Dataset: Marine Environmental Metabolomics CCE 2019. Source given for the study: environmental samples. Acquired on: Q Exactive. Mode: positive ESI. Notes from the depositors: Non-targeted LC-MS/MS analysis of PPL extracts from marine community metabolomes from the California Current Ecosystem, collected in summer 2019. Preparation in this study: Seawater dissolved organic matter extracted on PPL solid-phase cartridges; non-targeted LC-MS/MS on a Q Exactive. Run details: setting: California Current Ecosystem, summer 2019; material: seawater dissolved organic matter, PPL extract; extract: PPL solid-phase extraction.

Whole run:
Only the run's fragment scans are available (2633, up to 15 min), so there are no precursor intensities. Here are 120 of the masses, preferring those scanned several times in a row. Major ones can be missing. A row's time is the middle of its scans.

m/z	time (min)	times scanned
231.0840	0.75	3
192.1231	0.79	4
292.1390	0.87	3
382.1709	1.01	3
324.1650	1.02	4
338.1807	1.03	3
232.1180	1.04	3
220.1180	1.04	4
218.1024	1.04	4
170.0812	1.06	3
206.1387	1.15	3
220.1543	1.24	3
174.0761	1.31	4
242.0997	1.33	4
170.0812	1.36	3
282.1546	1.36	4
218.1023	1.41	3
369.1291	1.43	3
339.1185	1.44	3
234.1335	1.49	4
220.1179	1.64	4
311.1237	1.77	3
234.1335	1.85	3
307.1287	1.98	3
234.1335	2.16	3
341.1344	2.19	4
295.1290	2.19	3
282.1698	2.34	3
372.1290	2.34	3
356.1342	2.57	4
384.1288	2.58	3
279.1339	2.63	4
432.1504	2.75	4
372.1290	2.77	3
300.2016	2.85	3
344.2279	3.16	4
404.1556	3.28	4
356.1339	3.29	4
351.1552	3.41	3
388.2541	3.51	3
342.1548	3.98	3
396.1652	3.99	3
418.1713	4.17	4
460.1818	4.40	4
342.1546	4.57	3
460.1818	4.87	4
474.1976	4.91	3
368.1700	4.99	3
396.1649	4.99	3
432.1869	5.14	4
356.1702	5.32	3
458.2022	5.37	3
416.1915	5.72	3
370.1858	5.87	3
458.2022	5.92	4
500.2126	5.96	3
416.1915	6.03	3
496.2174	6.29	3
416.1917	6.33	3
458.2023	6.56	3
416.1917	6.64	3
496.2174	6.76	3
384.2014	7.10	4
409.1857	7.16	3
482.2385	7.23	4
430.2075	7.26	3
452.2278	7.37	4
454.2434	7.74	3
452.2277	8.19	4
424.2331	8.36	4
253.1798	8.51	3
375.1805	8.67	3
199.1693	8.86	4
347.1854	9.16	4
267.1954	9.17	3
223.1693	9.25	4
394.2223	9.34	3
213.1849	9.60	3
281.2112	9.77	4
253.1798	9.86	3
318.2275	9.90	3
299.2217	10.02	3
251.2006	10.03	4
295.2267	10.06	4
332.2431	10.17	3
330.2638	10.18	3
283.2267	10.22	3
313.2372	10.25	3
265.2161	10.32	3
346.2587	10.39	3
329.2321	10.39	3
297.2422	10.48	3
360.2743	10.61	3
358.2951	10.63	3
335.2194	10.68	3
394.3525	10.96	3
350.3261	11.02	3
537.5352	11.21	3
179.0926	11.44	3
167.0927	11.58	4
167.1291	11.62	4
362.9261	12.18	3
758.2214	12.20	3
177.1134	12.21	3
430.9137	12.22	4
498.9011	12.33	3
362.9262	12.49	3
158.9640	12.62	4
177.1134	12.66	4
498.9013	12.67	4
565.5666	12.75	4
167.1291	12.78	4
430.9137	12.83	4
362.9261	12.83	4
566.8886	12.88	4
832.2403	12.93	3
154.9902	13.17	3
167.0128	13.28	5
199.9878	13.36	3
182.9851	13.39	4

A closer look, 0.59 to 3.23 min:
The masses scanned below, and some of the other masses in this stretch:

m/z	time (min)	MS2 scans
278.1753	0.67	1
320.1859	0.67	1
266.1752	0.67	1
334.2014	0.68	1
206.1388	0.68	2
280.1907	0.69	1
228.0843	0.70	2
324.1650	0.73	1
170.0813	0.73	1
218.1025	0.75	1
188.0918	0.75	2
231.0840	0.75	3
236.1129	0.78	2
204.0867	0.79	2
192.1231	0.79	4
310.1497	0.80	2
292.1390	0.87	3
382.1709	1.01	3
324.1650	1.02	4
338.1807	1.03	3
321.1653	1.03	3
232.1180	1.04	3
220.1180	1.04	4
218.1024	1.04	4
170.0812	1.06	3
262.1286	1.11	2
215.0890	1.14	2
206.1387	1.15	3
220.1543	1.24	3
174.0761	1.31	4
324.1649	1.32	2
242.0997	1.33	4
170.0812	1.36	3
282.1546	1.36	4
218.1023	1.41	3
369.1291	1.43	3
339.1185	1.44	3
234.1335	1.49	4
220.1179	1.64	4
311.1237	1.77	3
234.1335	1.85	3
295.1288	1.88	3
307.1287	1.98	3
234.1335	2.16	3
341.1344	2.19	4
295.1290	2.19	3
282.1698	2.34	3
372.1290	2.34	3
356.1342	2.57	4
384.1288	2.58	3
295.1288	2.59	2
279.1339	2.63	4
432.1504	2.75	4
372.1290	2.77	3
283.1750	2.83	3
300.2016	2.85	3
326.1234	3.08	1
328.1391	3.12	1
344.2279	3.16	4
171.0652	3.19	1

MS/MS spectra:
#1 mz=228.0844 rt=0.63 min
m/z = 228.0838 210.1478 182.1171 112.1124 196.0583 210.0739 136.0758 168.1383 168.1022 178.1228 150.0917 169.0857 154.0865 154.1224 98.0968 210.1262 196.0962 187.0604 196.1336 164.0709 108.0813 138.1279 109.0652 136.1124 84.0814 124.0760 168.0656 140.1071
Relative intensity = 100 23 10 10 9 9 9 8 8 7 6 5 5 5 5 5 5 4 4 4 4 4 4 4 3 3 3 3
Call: The ion is C8H15NNaO5+. This scan alone may not settle the call.

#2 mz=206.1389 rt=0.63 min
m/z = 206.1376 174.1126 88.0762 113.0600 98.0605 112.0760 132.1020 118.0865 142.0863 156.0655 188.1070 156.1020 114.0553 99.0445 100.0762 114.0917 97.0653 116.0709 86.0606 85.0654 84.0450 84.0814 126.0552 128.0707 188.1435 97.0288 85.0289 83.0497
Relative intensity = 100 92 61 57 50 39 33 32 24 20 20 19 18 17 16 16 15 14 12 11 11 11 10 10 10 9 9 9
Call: The ion is C9H20NO4+.
Peak assignments:
  206.1376 C9H20NO4+ precursor
  174.1126 C8H16NO3+ loss of CH4O
  156.1020 C8H14NO2+
  142.0863 C7H12NO2+
  132.1020 C6H14NO2+ loss of C3H6O2
  128.0707 C6H10NO2+
  126.0552 C6H8NO2+
  118.0865 C5H12NO2+ loss of C4H8O2
  116.0709 C5H10NO2+ loss of C4H10O2
  114.0917 C6H12NO+ loss of C3H8O3
  113.0600 C6H9O2+
  112.0760 C6H10NO+
  100.0762 C5H10NO+
  99.0445 C5H7O2+
  98.0605 C5H8NO+
  97.0653 C6H9O+
  97.0288 C5H5O2+
  88.0762 C4H10NO+
  86.0606 C4H8NO+
  85.0654 C5H9O+
  85.0289 C4H5O2+
  84.0814 C5H10N+
  84.0450 C4H6NO+
  83.0497 C5H7O+

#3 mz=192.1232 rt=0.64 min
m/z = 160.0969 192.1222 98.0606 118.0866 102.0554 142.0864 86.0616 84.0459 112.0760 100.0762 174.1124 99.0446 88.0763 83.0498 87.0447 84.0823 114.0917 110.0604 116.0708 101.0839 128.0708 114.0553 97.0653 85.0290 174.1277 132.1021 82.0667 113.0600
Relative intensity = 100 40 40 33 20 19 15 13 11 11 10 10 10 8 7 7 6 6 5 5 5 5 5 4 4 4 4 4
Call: The ion is C8H18NO4+. Likely class: Organooxygen compounds.
Peak assignments:
  192.1222 C8H18NO4+ precursor
  174.1124 C8H16NO3+ loss of H2O
  160.0969 C7H14NO3+ loss of CH4O
  142.0864 C7H12NO2+
  128.0708 C6H10NO2+
  118.0866 C5H12NO2+ loss of C3H6O2
  116.0708 C5H10NO2+ loss of C3H8O2
  114.0917 C6H12NO+ loss of C2H6O3
  114.0553 C5H8NO2+
  112.0760 C6H10NO+
  110.0604 C6H8NO+
  102.0554 C4H8NO2+ loss of C4H10O2
  100.0762 C5H10NO+ loss of C3H8O3
  99.0446 C5H7O2+
  98.0606 C5H8NO+
  97.0653 C6H9O+
  88.0763 C4H10NO+
  87.0447 C4H7O2+
  85.0290 C4H5O2+
  83.0498 C5H7O+

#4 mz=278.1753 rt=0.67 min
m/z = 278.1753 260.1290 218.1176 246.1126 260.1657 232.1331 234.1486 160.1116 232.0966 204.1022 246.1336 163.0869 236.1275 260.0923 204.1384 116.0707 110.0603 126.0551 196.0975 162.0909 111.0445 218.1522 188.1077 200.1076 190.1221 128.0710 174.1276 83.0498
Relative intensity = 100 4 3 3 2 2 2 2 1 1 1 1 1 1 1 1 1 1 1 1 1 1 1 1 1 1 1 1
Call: Tentative composition C16H24NO3+.
Peak assignments:
  278.1753 C16H24NO3+ precursor
  260.1657 C16H22NO2+ loss of H2O
  232.1331 C14H18NO2+ loss of C2H6O
  218.1176 C13H16NO2+ loss of C3H8O
  204.1384 C13H18NO+ loss of C3H6O2
  204.1022 C12H14NO2+ loss of C4H10O
  200.1076 C13H14NO+
  196.0975 C10H14NO3+ loss of C6H10
  188.1077 C12H14NO+ loss of C4H10O2
  174.1276 C12H16N+
  162.0909 C10H12NO+
  160.1116 C11H14N+
  128.0710 C6H10NO2+
  126.0551 C6H8NO2+
  116.0707 C5H10NO2+
  111.0445 C6H7O2+
  110.0603 C6H8NO+
  83.0498 C5H7O+

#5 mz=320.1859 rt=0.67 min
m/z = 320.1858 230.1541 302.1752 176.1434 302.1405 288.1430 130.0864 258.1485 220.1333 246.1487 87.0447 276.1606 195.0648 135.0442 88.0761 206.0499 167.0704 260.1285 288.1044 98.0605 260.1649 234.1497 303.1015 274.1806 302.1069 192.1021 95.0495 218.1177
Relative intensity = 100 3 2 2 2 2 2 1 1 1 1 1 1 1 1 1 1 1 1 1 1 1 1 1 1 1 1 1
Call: Tentative composition C18H26NO4+. This scan alone may not settle the call.
Peak assignments:
  320.1858 C18H26NO4+ precursor
  302.1752 C18H24NO3+ loss of H2O
  276.1606 C16H22NO3+ loss of C2H4O
  274.1806 C17H24NO2+ loss of CH2O2
  260.1649 C16H22NO2+ loss of C2H4O2
  260.1285 C15H18NO3+ loss of C3H8O
  234.1497 C14H20NO2+ loss of C4H6O2
  230.1541 C15H20NO+ loss of C3H6O3
  220.1333 C13H18NO2+
  218.1177 C13H16NO2+
  192.1021 C11H14NO2+
  176.1434 C12H18N+
  167.0704 C9H11O3+
  135.0442 C8H7O2+
  130.0864 C6H12NO2+
  98.0605 C5H8NO+
  95.0495 C6H7O+
  88.0761 C4H10NO+
  87.0447 C4H7O2+

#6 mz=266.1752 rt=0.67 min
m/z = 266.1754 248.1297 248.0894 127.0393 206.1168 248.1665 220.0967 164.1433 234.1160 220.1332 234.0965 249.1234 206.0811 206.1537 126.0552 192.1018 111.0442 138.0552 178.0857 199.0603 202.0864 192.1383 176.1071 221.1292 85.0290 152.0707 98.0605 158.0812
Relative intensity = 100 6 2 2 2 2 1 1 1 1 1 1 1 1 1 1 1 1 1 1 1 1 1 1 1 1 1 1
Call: Tentative composition C15H24NO3+.

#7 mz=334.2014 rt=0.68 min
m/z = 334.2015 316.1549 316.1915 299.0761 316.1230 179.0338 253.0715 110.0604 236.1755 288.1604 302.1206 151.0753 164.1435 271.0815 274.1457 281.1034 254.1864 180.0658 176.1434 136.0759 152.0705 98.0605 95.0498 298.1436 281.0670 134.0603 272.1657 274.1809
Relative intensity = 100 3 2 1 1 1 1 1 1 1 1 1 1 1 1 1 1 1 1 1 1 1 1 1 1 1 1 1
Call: Tentative composition C19H28NO4+.
Chance of each structure for C19H27NO4 [M+H]+:
  Drotebanol, COc1ccc2c(c1OC)C13CCN(C)C(C2)C1(O)CCC(O)C3 0.10
  COc1ccc(OC)c(C2C3CCCCC3(O)CCN2C(C)=O)c1 0.04
  none of these 0.86
Peak assignments:
  334.2015 C19H28NO4+ precursor
  316.1915 C19H26NO3+ loss of H2O
  288.1604 C17H22NO3+ loss of C2H6O
  274.1809 C17H24NO2+ loss of C2H4O2
  274.1457 C16H20NO3+ loss of C3H8O
  272.1657 C17H22NO2+ loss of C2H6O2
  180.0658 C9H10NO3+
  179.0338 C9H7O4+
  176.1434 C12H18N+
  164.1435 C11H18N+
  152.0705 C8H10NO2+
  151.0753 C9H11O2+
  136.0759 C8H10NO+
  134.0603 C8H8NO+
  110.0604 C6H8NO+
  98.0605 C5H8NO+
  95.0498 C6H7O+

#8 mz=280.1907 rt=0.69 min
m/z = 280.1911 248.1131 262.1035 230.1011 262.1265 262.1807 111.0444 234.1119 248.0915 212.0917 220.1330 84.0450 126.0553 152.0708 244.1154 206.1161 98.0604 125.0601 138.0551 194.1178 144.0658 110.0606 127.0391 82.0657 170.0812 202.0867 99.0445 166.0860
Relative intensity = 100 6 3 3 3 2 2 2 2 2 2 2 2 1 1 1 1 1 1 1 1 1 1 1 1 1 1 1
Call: The ion is C16H26NO3+. This scan alone may not settle the call.
Peak assignments:
  280.1911 C16H26NO3+ precursor
  262.1807 C16H24NO2+ loss of H2O
  194.1178 C11H16NO2+ loss of C5H10O
  170.0812 C8H12NO3+
  166.0860 C9H12NO2+
  152.0708 C8H10NO2+
  144.0658 C6H10NO3+
  138.0551 C7H8NO2+
  127.0391 C6H7O3+
  126.0553 C6H8NO2+
  125.0601 C7H9O2+
  111.0444 C6H7O2+
  110.0606 C6H8NO+
  99.0445 C5H7O2+
  98.0604 C5H8NO+
  84.0450 C4H6NO+
  82.0657 C5H8N+

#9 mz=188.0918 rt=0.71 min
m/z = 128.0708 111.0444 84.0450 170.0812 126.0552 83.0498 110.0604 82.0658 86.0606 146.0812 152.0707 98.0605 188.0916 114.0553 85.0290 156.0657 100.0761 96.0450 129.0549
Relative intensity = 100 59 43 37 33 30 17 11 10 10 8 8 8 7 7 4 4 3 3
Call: The ion is C8H14NO4+. Likely class: Organooxygen compounds.
Peak assignments:
  188.0916 C8H14NO4+ precursor
  170.0812 C8H12NO3+ loss of H2O
  152.0707 C8H10NO2+ loss of 2 H2O
  146.0812 C6H12NO3+ loss of C2H2O
  128.0708 C6H10NO2+ loss of C2H4O2
  126.0552 C6H8NO2+ loss of C2H6O2
  114.0553 C5H8NO2+ loss of C3H6O2
  111.0444 C6H7O2+ loss of C2H7NO2
  110.0604 C6H8NO+ loss of C2H6O3
  98.0605 C5H8NO+ loss of C3H6O3
  86.0606 C4H8NO+
  85.0290 C4H5O2+
  84.0450 C4H6NO+
  83.0498 C5H7O+
  82.0658 C5H8N+

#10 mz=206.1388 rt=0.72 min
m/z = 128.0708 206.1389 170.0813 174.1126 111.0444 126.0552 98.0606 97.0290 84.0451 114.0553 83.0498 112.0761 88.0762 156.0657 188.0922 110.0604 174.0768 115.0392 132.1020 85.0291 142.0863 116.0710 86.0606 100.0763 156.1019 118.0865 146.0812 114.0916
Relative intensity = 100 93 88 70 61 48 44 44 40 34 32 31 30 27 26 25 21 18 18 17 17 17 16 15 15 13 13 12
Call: The ion is C9H20NO4+.
Peak assignments:
  206.1389 C9H20NO4+ precursor
  174.1126 C8H16NO3+ loss of CH4O
  156.1019 C8H14NO2+
  146.0812 C6H12NO3+ loss of C3H8O
  142.0863 C7H12NO2+
  132.1020 C6H14NO2+ loss of C3H6O2
  128.0708 C6H10NO2+
  126.0552 C6H8NO2+
  118.0865 C5H12NO2+ loss of C4H8O2
  116.0710 C5H10NO2+ loss of C4H10O2
  114.0916 C6H12NO+ loss of C3H8O3
  112.0761 C6H10NO+
  111.0444 C6H7O2+
  110.0604 C6H8NO+
  100.0763 C5H10NO+
  98.0606 C5H8NO+
  97.0290 C5H5O2+
  88.0762 C4H10NO+
  86.0606 C4H8NO+
  85.0291 C4H5O2+
  84.0451 C4H6NO+
  83.0498 C5H7O+

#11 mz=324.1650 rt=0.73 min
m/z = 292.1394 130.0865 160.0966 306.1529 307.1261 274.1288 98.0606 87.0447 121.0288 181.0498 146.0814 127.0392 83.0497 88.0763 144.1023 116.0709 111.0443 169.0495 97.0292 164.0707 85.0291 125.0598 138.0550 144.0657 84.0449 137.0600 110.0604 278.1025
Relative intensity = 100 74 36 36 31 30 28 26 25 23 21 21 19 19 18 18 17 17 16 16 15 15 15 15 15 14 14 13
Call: Ion C13H26NO8+, likely [M+H]+ of C13H25NO8; structure open. Likely class: Organooxygen compounds.
Peak assignments:
  292.1394 C12H22NO7+ loss of CH4O
  274.1288 C12H20NO6+
  169.0495 C8H9O4+
  164.0707 C9H10NO2+
  160.0966 C7H14NO3+
  146.0814 C6H12NO3+
  144.1023 C7H14NO2+
  144.0657 C6H10NO3+
  138.0550 C7H8NO2+
  137.0600 C8H9O2+
  130.0865 C6H12NO2+
  127.0392 C6H7O3+
  125.0598 C7H9O2+
  121.0288 C7H5O2+
  116.0709 C5H10NO2+
  111.0443 C6H7O2+
  110.0604 C6H8NO+
  98.0606 C5H8NO+
  97.0292 C5H5O2+
  88.0763 C4H10NO+
  87.0447 C4H7O2+
  85.0291 C4H5O2+
  84.0449 C4H6NO+
  83.0497 C5H7O+

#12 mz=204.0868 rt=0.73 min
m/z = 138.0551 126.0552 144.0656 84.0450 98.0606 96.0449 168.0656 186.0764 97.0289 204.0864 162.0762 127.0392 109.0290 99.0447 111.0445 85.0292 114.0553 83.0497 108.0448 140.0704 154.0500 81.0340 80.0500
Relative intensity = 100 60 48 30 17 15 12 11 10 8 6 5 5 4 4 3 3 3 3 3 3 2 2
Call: The ion is C8H14NO5+. Possibly formed in the source.
Peak assignments:
  204.0864 C8H14NO5+ precursor
  186.0764 C8H12NO4+ loss of H2O
  168.0656 C8H10NO3+ loss of 2 H2O
  162.0762 C6H12NO4+ loss of C2H2O
  144.0656 C6H10NO3+ loss of C2H4O2
  138.0551 C7H8NO2+
  127.0392 C6H7O3+ loss of C2H7NO2
  126.0552 C6H8NO2+ loss of C2H6O3
  109.0290 C6H5O2+
  98.0606 C5H8NO+
  97.0289 C5H5O2+
  96.0449 C5H6NO+
  84.0450 C4H6NO+

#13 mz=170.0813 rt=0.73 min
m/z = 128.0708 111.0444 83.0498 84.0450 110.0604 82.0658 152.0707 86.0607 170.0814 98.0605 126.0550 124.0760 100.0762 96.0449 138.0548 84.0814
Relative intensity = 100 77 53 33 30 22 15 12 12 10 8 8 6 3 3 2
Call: The ion is C8H12NO3+.
Peak assignments:
  170.0814 C8H12NO3+ precursor
  152.0707 C8H10NO2+ loss of H2O
  128.0708 C6H10NO2+ loss of C2H2O
  126.0550 C6H8NO2+ loss of C2H4O
  124.0760 C7H10NO+ loss of CH2O2
  111.0444 C6H7O2+ loss of C2H5NO
  110.0604 C6H8NO+ loss of C2H4O2
  100.0762 C5H10NO+ loss of C3H2O2
  98.0605 C5H8NO+ loss of C3H4O2
  86.0607 C4H8NO+ loss of C4H4O2
  84.0450 C4H6NO+ loss of C4H6O2
  83.0498 C5H7O+ loss of C3H5NO2
  82.0658 C5H8N+ loss of C3H4O3

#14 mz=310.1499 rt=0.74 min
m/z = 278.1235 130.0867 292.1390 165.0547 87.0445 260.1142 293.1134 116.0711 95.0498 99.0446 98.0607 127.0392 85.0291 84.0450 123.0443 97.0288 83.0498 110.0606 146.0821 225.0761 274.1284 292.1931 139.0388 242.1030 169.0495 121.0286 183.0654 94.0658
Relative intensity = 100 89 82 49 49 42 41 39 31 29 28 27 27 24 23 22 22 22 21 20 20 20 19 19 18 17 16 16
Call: Ion C12H24NO8+, likely [M+H]+ of C12H23NO8; structure open. Likely class: Organooxygen compounds.
Peak assignments:
  278.1235 C11H20NO7+ loss of CH4O
  260.1142 C11H18NO6+
  242.1030 C11H16NO5+
  225.0761 C11H13O5+
  183.0654 C9H11O4+
  169.0495 C8H9O4+
  165.0547 C9H9O3+
  146.0821 C6H12NO3+
  139.0388 C7H7O3+
  130.0867 C6H12NO2+
  127.0392 C6H7O3+
  123.0443 C7H7O2+
  121.0286 C7H5O2+
  116.0711 C5H10NO2+
  110.0606 C6H8NO+
  99.0446 C5H7O2+
  98.0607 C5H8NO+
  97.0288 C5H5O2+
  95.0498 C6H7O+
  94.0658 C6H8N+
  87.0445 C4H7O2+
  85.0291 C4H5O2+
  84.0450 C4H6NO+
  83.0498 C5H7O+

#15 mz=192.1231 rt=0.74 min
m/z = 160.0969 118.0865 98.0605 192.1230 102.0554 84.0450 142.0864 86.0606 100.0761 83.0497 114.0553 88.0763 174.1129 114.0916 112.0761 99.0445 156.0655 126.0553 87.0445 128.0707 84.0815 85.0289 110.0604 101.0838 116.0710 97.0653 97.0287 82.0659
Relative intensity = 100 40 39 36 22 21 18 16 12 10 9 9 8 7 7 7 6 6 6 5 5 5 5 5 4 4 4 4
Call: The ion is C8H18NO4+. Likely class: Organooxygen compounds.
Peak assignments:
  192.1230 C8H18NO4+ precursor
  174.1129 C8H16NO3+ loss of H2O
  160.0969 C7H14NO3+ loss of CH4O
  142.0864 C7H12NO2+
  128.0707 C6H10NO2+
  126.0553 C6H8NO2+
  118.0865 C5H12NO2+ loss of C3H6O2
  116.0710 C5H10NO2+ loss of C3H8O2
  114.0916 C6H12NO+ loss of C2H6O3
  114.0553 C5H8NO2+
  112.0761 C6H10NO+
  110.0604 C6H8NO+
  102.0554 C4H8NO2+ loss of C4H10O2
  100.0761 C5H10NO+ loss of C3H8O3
  99.0445 C5H7O2+
  98.0605 C5H8NO+
  97.0653 C6H9O+
  88.0763 C4H10NO+
  87.0445 C4H7O2+
  86.0606 C4H8NO+
  85.0289 C4H5O2+
  84.0815 C5H10N+
  84.0450 C4H6NO+
  83.0497 C5H7O+

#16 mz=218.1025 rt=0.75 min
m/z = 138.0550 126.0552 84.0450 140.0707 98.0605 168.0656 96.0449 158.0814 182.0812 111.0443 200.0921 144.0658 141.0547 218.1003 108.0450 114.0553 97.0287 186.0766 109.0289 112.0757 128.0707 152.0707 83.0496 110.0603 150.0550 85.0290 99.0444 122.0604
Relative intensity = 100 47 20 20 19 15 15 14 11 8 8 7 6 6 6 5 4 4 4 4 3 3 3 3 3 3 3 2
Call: The ion is C9H16NO5+.
Peak assignments:
  200.0921 C9H14NO4+ loss of H2O
  182.0812 C9H12NO3+ loss of 2 H2O
  168.0656 C8H10NO3+
  158.0814 C7H12NO3+ loss of C2H4O2
  144.0658 C6H10NO3+ loss of C3H6O2
  141.0547 C7H9O3+ loss of C2H7NO2
  140.0707 C7H10NO2+ loss of C2H6O3
  138.0550 C7H8NO2+
  126.0552 C6H8NO2+ loss of C3H8O3
  114.0553 C5H8NO2+
  111.0443 C6H7O2+
  108.0450 C6H6NO+
  98.0605 C5H8NO+
  97.0287 C5H5O2+
  96.0449 C5H6NO+
  84.0450 C4H6NO+

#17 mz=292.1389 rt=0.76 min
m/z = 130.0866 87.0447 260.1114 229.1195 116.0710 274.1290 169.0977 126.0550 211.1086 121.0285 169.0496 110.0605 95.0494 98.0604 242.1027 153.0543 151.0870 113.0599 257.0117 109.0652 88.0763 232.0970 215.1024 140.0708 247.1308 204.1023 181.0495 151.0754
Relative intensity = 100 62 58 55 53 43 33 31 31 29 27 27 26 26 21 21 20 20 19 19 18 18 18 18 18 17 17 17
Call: Appears at about the same time as scan 14, and together they fit one molecule, C12H23NO8, as [M+H]+ there and [M+H-H2O]+ here. That would make the ion C12H22NO7+.
Peak assignments:
  274.1290 C12H20NO6+ loss of H2O
  242.1027 C11H16NO5+
  181.0495 C9H9O4+
  153.0543 C8H9O3+
  151.0754 C9H11O2+
  140.0708 C7H10NO2+
  130.0866 C6H12NO2+
  126.0550 C6H8NO2+
  121.0285 C7H5O2+
  116.0710 C5H10NO2+
  113.0599 C6H9O2+
  110.0605 C6H8NO+
  109.0652 C7H9O+
  98.0604 C5H8NO+
  95.0494 C6H7O+
  88.0763 C4H10NO+
  87.0447 C4H7O2+

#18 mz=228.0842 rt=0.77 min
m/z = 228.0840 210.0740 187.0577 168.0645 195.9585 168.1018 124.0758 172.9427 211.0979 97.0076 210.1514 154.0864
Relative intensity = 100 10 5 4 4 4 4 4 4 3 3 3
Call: The ion is C8H15NNaO5+.
Chance of each structure for C8H15NO5 [M+Na]+:
  CC(=O)OCC(NC(C)CO)C(=O)O 0.10
  none of these 0.90
Peak assignments:
  228.0840 C8H15NNaO5+ precursor
  210.0740 C8H13NNaO4+ loss of H2O
  187.0577 C6H12NaO5+ loss of C2H3N
  168.0645 C6H11NNaO3+ loss of C2H4O2
  154.0864 C8H12NO2+
  124.0758 C7H10NO+

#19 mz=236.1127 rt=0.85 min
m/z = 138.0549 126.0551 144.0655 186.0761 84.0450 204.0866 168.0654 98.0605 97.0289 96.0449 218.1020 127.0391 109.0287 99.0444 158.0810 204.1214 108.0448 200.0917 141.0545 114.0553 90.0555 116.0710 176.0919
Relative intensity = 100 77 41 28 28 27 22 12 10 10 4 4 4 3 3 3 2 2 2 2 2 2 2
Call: Likely Methyl 2-acetamido-2-deoxy-glucopyranoside, COC1OC(CO)C(O)C(O)C1NC(C)=O or a close isomer (C9H17NO6, [M+H]+). Likely class: Organooxygen compounds.
Peak assignments:
  204.0866 C8H14NO5+ loss of CH4O
  186.0761 C8H12NO4+
  168.0654 C8H10NO3+
  144.0655 C6H10NO3+ loss of C3H8O3
  138.0549 C7H8NO2+
  126.0551 C6H8NO2+
  98.0605 C5H8NO+
  97.0289 C5H5O2+
  96.0449 C5H6NO+
  84.0450 C4H6NO+

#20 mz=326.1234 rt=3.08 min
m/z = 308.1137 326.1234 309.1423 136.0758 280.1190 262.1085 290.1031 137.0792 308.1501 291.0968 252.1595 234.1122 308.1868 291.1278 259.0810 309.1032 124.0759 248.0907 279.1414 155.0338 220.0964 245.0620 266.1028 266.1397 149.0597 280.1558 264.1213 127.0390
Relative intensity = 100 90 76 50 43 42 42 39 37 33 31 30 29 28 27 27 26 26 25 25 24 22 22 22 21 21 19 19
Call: Likely O=C(O)CCCC(NC(Cc1ccc(O)cc1)C(=O)O)C(=O)O or a close isomer (C15H19NO7, [M+H]+).

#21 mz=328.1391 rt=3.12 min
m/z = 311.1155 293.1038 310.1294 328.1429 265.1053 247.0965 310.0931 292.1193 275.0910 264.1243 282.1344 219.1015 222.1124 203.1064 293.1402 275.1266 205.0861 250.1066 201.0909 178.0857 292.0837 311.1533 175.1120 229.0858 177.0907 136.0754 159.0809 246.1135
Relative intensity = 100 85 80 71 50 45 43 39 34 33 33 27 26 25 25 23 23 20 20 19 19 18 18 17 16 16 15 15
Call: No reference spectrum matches. No formula scored well. Neutral losses: H2O to 310.1294, H2O + NH3 to 293.1038, 2 H2O to 292.1193, CH2O2 + H2O to 264.1243.

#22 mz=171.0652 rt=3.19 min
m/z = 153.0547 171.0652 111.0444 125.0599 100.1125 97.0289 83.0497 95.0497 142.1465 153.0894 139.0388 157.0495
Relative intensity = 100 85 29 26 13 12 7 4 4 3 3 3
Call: Ion C8H11O4+, likely [M+H]+ of C8H10O4; structure open.
Peak assignments:
  171.0652 C8H11O4+ precursor
  153.0547 C8H9O3+ loss of H2O
  125.0599 C7H9O2+ loss of CH2O2
  111.0444 C6H7O2+ loss of C2H4O2
  97.0289 C5H5O2+ loss of C3H6O2
  83.0497 C5H7O+ loss of C3H4O3

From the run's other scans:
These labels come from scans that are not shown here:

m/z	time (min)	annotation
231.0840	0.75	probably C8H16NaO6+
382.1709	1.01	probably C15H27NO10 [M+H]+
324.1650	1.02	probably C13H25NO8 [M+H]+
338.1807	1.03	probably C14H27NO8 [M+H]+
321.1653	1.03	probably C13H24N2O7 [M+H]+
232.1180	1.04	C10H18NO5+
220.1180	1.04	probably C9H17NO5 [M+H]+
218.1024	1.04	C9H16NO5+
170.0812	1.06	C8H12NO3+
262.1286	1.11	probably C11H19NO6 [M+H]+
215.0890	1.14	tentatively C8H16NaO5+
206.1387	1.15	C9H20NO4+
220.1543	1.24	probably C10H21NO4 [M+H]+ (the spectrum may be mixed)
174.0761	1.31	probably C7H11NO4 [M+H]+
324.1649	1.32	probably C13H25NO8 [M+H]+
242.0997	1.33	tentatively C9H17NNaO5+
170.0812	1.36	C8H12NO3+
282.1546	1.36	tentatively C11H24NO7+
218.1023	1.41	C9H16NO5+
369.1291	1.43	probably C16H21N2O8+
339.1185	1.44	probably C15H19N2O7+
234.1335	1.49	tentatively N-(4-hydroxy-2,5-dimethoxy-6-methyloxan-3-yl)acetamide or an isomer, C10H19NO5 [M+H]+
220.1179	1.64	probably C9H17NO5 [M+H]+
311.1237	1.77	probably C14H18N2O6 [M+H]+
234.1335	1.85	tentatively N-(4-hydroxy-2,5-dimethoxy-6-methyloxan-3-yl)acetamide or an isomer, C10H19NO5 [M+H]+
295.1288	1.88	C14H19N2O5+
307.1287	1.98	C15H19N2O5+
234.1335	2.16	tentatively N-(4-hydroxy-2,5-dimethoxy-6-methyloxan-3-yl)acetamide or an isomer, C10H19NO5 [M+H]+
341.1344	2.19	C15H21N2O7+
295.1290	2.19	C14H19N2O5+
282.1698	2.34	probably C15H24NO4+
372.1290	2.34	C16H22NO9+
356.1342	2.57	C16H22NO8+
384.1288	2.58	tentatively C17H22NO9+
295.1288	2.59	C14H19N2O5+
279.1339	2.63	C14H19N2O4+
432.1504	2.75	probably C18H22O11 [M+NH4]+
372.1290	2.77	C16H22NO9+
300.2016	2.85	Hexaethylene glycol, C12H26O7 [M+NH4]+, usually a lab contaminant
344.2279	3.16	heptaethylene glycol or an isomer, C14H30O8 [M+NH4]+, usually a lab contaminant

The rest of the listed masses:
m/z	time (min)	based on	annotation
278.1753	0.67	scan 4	tentatively C16H24NO3+
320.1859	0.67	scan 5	tentatively C18H26NO4+
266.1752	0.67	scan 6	tentatively C15H24NO3+
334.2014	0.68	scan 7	tentatively C19H28NO4+
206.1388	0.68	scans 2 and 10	C9H20NO4+
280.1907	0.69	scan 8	probably C16H26NO3+
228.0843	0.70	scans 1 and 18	probably C8H15NNaO5+
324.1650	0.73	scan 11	probably C13H25NO8 [M+H]+
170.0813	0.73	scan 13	C8H12NO3+
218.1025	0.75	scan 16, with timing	probably [M+H-H2O]+ of the molecule that gives 236.1129 (likely Methyl 2-acetamido-2-deoxy-glucopyranoside or an isomer)
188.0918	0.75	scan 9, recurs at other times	C8H14NO4+ (perhaps background, or a peak's tail)
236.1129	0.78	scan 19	likely Methyl 2-acetamido-2-deoxy-glucopyranoside or an isomer, C9H17NO6 [M+H]+
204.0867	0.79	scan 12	C8H14NO5+
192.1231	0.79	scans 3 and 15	C8H18NO4+
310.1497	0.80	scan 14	probably C12H23NO8 [M+H]+
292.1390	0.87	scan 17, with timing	probably [M+H-H2O]+ of the molecule that gives 310.1497 (C12H23NO8)
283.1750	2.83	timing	probably [M+H]+ of the molecule that gives 300.2016 (Hexaethylene glycol), usually a lab contaminant
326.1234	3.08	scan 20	likely O=C(O)CCCC(NC(Cc1ccc(O)cc1)C(=O)O)C(=O)O or an isomer, C15H19NO7 [M+H]+
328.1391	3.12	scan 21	no label
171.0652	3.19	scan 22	probably C8H10O4 [M+H]+

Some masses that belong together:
- At 0.78 min, 2 masses probably come from one molecule, likely Methyl 2-acetamido-2-deoxy-glucopyranoside or an isomer (C9H17NO6): 236.1129 [M+H]+ and 218.1025 [M+H-H2O]+.
- At 0.80 min, 2 masses probably come from one molecule, C12H23NO8: 310.1497 [M+H]+ and 292.1390 [M+H-H2O]+.
- At 2.85 min, 2 masses probably come from one molecule, Hexaethylene glycol (C12H26O7), usually a lab contaminant: 300.2016 [M+NH4]+ and 283.1750 [M+H]+.